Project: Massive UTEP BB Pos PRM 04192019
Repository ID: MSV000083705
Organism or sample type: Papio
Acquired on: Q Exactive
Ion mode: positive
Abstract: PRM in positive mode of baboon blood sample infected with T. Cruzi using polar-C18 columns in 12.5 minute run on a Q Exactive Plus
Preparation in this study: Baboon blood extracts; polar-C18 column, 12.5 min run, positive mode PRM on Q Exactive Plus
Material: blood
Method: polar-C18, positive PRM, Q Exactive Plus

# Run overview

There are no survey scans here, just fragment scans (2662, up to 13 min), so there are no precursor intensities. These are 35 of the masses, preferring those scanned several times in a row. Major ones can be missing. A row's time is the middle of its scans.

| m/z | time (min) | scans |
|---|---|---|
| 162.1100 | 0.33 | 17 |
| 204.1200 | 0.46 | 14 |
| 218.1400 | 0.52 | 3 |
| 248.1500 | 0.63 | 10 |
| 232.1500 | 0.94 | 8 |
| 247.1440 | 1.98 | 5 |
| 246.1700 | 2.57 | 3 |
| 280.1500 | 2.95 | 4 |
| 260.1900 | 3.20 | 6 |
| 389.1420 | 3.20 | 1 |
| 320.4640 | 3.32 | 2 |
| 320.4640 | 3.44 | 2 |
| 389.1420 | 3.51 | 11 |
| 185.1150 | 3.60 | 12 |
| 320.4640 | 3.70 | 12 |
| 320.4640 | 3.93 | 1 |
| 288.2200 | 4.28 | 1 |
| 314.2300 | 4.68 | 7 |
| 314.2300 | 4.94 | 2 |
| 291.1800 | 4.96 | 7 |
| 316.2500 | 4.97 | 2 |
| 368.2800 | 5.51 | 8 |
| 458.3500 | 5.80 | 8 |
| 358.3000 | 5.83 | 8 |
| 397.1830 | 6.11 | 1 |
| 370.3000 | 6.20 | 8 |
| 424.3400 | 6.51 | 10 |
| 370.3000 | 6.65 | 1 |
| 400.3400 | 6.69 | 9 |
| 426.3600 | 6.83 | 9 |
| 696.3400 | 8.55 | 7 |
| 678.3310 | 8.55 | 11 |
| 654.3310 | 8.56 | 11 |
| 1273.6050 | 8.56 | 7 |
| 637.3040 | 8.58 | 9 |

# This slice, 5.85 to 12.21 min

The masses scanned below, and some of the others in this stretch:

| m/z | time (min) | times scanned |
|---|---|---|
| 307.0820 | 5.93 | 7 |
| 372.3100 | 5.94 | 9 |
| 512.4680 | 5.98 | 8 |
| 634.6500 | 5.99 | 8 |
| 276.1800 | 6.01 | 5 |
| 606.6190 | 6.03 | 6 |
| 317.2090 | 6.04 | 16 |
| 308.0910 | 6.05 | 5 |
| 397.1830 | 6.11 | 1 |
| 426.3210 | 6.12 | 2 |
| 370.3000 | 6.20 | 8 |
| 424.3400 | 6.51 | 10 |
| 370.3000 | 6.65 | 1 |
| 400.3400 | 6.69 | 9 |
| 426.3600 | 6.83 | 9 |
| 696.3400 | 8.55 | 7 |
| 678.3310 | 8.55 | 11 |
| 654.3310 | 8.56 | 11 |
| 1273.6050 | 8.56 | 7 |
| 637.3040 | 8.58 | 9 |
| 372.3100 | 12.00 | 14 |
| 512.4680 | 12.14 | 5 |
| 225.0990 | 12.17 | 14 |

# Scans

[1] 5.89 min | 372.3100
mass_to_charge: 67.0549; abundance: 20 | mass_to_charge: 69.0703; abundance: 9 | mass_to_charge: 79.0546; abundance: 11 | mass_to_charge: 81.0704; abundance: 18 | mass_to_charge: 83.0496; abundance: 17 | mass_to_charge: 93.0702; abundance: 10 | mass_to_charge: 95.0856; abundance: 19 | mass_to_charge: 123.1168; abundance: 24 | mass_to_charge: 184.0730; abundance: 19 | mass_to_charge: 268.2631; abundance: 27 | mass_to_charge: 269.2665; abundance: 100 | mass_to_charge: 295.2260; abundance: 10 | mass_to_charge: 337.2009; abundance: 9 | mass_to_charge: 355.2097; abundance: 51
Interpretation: Ion formula C21H42NO4+; adduct and structure open. A better scan would help confirm this.

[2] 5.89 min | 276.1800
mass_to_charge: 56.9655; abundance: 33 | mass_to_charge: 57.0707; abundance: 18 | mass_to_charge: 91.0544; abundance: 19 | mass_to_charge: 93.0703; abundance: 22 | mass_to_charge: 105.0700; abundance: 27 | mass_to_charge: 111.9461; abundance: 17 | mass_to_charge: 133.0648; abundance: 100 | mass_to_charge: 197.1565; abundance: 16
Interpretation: Ion formula probably C13H26NO5+. A better scan would help confirm this.
Fragment ions:
  57.0707 = C4H9+
  91.0544 = C7H7+
  93.0703 = C7H9+
  105.0700 = C8H9+
  133.0648 = C9H9O+

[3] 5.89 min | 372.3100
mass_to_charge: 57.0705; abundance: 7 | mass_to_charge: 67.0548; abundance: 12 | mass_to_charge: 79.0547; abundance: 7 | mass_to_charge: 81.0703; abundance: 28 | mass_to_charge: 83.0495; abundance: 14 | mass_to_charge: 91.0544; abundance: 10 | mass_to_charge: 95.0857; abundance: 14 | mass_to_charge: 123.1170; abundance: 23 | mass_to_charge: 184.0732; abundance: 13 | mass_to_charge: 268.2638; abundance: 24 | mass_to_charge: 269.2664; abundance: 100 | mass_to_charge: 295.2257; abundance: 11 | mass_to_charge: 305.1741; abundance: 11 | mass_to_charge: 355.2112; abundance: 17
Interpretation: Ion formula C21H42NO4+; adduct and structure open. A better scan would help confirm this.

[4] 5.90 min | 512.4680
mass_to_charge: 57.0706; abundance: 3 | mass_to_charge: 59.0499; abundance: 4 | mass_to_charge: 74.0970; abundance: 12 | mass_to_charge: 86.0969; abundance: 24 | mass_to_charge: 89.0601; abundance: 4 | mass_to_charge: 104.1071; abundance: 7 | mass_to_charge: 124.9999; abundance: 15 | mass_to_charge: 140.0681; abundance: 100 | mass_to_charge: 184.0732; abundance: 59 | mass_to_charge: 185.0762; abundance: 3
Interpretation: Small ions: 104.1071 C5H14NO+, 86.0969 C5H12N+, 74.0970 C4H12N+.

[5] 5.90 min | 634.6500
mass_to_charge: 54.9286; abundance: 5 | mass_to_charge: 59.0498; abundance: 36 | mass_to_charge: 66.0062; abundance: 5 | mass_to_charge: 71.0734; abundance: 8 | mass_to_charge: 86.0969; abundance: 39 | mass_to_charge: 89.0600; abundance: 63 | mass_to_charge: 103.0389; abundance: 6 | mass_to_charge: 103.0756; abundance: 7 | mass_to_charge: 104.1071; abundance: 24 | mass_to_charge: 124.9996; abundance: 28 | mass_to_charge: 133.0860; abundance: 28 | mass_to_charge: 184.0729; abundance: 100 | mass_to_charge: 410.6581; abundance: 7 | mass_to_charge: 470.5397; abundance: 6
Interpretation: Small ions: 104.1071 C5H14NO+, 103.0389 C4H7O3+, 89.0600 C4H9O2+, 86.0969 C5H12N+, 59.0498 C3H7O+. Commonly read as 104.1071 (choline), 89.0600 (polyethylene glycol unit), though other structures fit.

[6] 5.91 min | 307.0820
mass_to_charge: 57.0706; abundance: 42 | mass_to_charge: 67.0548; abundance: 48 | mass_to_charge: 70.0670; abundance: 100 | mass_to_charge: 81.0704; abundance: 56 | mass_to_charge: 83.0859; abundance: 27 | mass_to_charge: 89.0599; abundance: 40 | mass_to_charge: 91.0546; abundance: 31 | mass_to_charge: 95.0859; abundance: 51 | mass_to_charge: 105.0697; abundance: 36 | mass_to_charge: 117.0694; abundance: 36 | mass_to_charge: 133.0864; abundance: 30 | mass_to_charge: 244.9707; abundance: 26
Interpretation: Ion formula probably C16H11N4O3+. This spectrum alone may not be enough to confirm it.

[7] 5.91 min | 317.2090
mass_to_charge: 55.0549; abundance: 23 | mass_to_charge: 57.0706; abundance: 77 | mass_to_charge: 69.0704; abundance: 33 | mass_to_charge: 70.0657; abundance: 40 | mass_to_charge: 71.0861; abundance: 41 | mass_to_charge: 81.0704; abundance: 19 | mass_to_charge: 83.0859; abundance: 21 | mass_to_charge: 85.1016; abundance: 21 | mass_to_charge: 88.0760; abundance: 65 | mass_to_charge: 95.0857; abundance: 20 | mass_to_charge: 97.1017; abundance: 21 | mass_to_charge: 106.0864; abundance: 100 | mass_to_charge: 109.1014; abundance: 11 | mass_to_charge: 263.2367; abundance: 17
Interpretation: Small ions: 109.1014 C8H13+, 106.0864 C4H12NO2+, 97.1017 C7H13+, 95.0857 C7H11+, 88.0760 C4H10NO+, 85.1016 C6H13+, 83.0859 C6H11+, 81.0704 C6H9+, 71.0861 C5H11+, 70.0657 C4H8N+, 69.0704 C5H9+, 57.0706 C4H9+, 55.0549 C4H7+. Commonly read as 70.0657 (proline immonium), though other structures fit. Ranked ion formulas (unconfirmed): C15H29N2O5+, score 0.44.

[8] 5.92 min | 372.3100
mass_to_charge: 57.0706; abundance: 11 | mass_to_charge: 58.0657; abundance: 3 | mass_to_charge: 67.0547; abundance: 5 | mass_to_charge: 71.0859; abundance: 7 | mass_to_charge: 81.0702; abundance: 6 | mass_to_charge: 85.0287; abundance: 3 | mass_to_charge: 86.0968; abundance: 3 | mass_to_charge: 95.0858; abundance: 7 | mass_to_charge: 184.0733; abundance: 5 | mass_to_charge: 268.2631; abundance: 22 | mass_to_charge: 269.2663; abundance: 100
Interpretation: Ion formula probably C21H42NO4+. A better scan would help confirm this.

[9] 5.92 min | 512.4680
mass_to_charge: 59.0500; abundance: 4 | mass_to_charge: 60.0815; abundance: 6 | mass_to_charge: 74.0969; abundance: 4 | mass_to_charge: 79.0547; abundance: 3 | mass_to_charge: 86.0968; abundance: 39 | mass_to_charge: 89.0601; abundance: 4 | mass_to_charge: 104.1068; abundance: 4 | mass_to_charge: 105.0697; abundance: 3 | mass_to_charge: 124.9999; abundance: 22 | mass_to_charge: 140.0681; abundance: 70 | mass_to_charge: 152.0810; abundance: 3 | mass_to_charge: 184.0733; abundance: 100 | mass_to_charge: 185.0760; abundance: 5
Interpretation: Small ions: 86.0968 C5H12N+, 60.0815 C3H10N+.

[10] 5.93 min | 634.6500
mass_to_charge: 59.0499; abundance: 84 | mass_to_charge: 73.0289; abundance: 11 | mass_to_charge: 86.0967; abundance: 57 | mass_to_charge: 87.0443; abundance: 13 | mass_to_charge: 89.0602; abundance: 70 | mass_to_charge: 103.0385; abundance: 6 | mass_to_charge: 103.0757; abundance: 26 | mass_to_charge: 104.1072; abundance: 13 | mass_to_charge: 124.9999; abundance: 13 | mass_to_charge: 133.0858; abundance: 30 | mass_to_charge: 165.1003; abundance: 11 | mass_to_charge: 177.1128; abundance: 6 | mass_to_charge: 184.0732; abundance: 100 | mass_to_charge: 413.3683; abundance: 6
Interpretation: Small ions: 104.1072 C5H14NO+, 103.0385 C4H7O3+, 89.0602 C4H9O2+, 87.0443 C4H7O2+, 86.0967 C5H12N+, 73.0289 C3H5O2+, 59.0499 C3H7O+. Commonly read as 89.0602 (polyethylene glycol unit), though other structures fit.

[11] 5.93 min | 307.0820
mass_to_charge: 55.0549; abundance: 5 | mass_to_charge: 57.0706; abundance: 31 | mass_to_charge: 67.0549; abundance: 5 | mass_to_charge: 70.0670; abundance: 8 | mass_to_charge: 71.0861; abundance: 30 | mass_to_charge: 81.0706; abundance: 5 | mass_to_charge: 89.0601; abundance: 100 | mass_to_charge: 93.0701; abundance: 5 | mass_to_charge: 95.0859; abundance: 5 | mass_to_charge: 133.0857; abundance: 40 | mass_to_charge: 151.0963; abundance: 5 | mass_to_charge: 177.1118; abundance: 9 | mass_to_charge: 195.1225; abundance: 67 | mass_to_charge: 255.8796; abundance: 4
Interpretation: Ion formula probably C16H11N4O3+. This spectrum alone may not be enough to confirm it.

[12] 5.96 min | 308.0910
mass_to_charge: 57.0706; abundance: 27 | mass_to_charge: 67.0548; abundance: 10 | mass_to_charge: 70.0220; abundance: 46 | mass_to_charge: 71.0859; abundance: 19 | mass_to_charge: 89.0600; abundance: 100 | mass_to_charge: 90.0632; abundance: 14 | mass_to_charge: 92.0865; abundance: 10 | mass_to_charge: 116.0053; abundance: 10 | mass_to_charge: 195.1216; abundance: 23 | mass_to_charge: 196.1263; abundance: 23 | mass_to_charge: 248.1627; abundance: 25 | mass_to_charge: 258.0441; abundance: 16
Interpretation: Ion formula C16H15NNaO4+; adduct and structure open. Another ion of the same compound would help confirm this.

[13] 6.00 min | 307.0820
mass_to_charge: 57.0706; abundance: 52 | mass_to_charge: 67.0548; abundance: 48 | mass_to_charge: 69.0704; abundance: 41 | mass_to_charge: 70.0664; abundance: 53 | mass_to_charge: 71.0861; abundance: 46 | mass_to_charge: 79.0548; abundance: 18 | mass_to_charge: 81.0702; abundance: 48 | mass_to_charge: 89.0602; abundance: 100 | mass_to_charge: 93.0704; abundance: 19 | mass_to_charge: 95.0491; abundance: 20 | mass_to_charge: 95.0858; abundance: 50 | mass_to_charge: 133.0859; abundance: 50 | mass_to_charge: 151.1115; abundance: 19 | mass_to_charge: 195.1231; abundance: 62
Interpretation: Small ions: 95.0858 C7H11+, 93.0704 C7H9+, 89.0602 C4H9O2+, 81.0702 C6H9+, 79.0548 C6H7+, 71.0861 C5H11+, 70.0664 C4H8N+, 69.0704 C5H9+, 67.0548 C5H7+, 57.0706 C4H9+. Commonly read as 89.0602 (polyethylene glycol unit), 70.0664 (proline immonium), though other structures fit.

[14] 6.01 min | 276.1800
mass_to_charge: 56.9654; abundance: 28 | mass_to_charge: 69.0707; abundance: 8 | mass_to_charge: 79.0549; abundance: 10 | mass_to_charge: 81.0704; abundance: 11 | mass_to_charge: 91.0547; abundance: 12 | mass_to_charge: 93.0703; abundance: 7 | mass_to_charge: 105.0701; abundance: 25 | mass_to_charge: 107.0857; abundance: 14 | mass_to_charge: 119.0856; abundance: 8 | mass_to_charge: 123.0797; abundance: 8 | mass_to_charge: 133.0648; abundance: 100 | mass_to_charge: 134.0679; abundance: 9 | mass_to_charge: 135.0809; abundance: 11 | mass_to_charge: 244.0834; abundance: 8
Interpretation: Ion formula probably C13H26NO5+. A better scan would help confirm this.
Fragment ions:
  69.0707 = C5H9+
  79.0549 = C6H7+
  81.0704 = C6H9+
  91.0547 = C7H7+
  93.0703 = C7H9+
  105.0701 = C8H9+
  107.0857 = C8H11+
  119.0856 = C9H11+
  123.0797 = C8H11O+
  133.0648 = C9H9O+
  135.0809 = C9H11O+

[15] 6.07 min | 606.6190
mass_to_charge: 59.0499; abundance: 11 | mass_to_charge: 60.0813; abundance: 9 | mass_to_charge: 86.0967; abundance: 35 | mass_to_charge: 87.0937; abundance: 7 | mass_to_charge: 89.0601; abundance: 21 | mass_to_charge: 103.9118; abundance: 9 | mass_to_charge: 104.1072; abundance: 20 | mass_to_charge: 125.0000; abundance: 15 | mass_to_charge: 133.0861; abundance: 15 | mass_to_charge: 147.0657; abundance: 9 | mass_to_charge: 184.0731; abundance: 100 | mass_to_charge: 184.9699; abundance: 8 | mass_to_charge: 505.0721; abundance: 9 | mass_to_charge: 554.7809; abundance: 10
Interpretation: Small ions: 104.1072 C5H14NO+, 89.0601 C4H9O2+, 86.0967 C5H12N+, 60.0813 C3H10N+, 59.0499 C3H7O+. Commonly read as 104.1072 (choline), 89.0601 (polyethylene glycol unit), though other structures fit.

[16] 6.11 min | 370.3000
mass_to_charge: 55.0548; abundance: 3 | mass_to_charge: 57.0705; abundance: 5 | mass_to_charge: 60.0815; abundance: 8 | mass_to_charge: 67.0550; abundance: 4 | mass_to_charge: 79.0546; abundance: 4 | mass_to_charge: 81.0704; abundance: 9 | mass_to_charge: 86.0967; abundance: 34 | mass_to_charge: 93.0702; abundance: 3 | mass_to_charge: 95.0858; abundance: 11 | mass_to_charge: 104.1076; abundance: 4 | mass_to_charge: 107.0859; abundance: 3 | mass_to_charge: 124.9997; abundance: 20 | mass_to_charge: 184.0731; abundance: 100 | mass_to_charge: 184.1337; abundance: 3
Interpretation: Small ions: 95.0858 C7H11+, 86.0967 C5H12N+, 81.0704 C6H9+, 60.0815 C3H10N+.

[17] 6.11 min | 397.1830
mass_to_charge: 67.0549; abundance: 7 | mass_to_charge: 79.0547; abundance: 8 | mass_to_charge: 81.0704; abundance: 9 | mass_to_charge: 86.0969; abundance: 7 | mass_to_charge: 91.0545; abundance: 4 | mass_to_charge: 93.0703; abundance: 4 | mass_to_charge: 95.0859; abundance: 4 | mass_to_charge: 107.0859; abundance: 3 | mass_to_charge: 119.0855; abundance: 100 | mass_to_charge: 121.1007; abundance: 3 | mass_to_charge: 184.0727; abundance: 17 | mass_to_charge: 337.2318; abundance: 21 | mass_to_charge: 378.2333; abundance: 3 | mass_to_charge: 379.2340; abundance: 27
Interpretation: Ion formula probably C18H30NaO8+.
Fragment ions:
  67.0549 = C5H7+
  79.0547 = C6H7+
  81.0704 = C6H9+
  119.0855 = C9H11+

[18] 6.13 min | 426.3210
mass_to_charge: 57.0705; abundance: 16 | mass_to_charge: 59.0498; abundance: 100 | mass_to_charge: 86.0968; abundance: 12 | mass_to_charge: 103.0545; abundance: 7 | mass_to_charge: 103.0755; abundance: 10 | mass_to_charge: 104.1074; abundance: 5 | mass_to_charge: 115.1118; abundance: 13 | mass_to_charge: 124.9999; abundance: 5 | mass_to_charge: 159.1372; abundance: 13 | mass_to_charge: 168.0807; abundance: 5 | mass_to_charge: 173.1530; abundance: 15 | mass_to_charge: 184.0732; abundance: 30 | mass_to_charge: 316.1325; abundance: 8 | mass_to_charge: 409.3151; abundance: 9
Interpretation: Ion C24H44NO5+, likely [M+NH4]+ of C24H40O5; structure open. A better scan would help confirm this.
Fragment ions:
  57.0705 = C4H9+
  59.0498 = C3H7O+
  103.0545 = C8H7+
  103.0755 = C5H11O2+
  115.1118 = C7H15O+
  159.1372 = C9H19O2+
  168.0807 = C12H10N+
  173.1530 = C10H21O2+

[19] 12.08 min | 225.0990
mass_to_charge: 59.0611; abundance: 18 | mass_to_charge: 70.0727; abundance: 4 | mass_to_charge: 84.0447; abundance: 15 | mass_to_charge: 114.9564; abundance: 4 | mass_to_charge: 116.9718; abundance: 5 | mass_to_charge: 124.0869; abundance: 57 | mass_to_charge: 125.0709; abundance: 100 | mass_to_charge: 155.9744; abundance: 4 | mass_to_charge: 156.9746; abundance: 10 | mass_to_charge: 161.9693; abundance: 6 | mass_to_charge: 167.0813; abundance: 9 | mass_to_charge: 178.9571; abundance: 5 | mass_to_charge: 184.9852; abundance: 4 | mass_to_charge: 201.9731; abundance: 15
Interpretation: Reads as inorganic or metal-containing ion. A better scan would help confirm this.

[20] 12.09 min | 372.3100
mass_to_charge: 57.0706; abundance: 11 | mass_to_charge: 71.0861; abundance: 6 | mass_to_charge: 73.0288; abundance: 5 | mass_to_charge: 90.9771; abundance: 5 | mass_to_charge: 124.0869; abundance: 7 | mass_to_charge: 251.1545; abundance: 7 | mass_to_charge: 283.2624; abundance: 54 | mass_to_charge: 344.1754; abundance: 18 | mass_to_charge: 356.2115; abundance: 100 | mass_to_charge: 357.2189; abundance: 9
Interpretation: Ion formula probably C21H42NO4+. A better scan would help confirm this.

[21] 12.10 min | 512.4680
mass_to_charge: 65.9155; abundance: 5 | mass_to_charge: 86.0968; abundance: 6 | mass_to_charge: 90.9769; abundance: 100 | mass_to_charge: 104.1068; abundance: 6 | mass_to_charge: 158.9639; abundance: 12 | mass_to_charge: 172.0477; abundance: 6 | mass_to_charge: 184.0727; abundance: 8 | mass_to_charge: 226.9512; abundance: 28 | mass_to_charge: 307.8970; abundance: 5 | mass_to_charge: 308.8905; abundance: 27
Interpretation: Small ions: 104.1068 C5H14NO+, 86.0968 C5H12N+.

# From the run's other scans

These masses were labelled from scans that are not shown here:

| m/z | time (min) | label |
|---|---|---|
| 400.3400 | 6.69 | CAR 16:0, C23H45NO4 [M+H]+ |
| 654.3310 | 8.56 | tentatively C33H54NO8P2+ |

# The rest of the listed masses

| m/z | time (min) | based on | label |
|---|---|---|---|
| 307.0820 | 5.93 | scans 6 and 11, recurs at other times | tentatively C16H11N4O3+ (perhaps background, or a peak's tail) |
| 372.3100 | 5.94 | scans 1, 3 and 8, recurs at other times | probably C21H42NO4+ (perhaps background, or a peak's tail) |
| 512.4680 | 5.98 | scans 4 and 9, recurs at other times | no label (perhaps background, or a peak's tail) |
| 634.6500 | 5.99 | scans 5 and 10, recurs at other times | no label (perhaps background, or a peak's tail) |
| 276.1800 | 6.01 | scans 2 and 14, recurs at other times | tentatively C13H26NO5+ (perhaps background, or a peak's tail) |
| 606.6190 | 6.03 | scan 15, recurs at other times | no label (perhaps background, or a peak's tail) |
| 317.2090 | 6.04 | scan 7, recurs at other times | no label (perhaps background, or a peak's tail) |
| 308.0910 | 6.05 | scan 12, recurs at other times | probably C16H15NNaO4+ (perhaps background, or a peak's tail) |
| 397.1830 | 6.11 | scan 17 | tentatively C18H30NaO8+ |
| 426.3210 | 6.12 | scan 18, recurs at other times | probably C24H40O5 [M+NH4]+ (perhaps background, or a peak's tail) |
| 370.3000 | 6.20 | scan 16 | no label |
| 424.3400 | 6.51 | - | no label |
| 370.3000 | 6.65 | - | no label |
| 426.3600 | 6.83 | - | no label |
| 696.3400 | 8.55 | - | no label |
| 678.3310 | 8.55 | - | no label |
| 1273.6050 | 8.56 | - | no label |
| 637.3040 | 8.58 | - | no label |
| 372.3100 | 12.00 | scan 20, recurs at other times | tentatively C21H42NO4+ (perhaps background, or a peak's tail) |
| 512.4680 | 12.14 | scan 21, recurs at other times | no label (perhaps background, or a peak's tail) |
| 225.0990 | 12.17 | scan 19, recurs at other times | probably an inorganic or metal-containing ion (perhaps background, or a peak's tail) |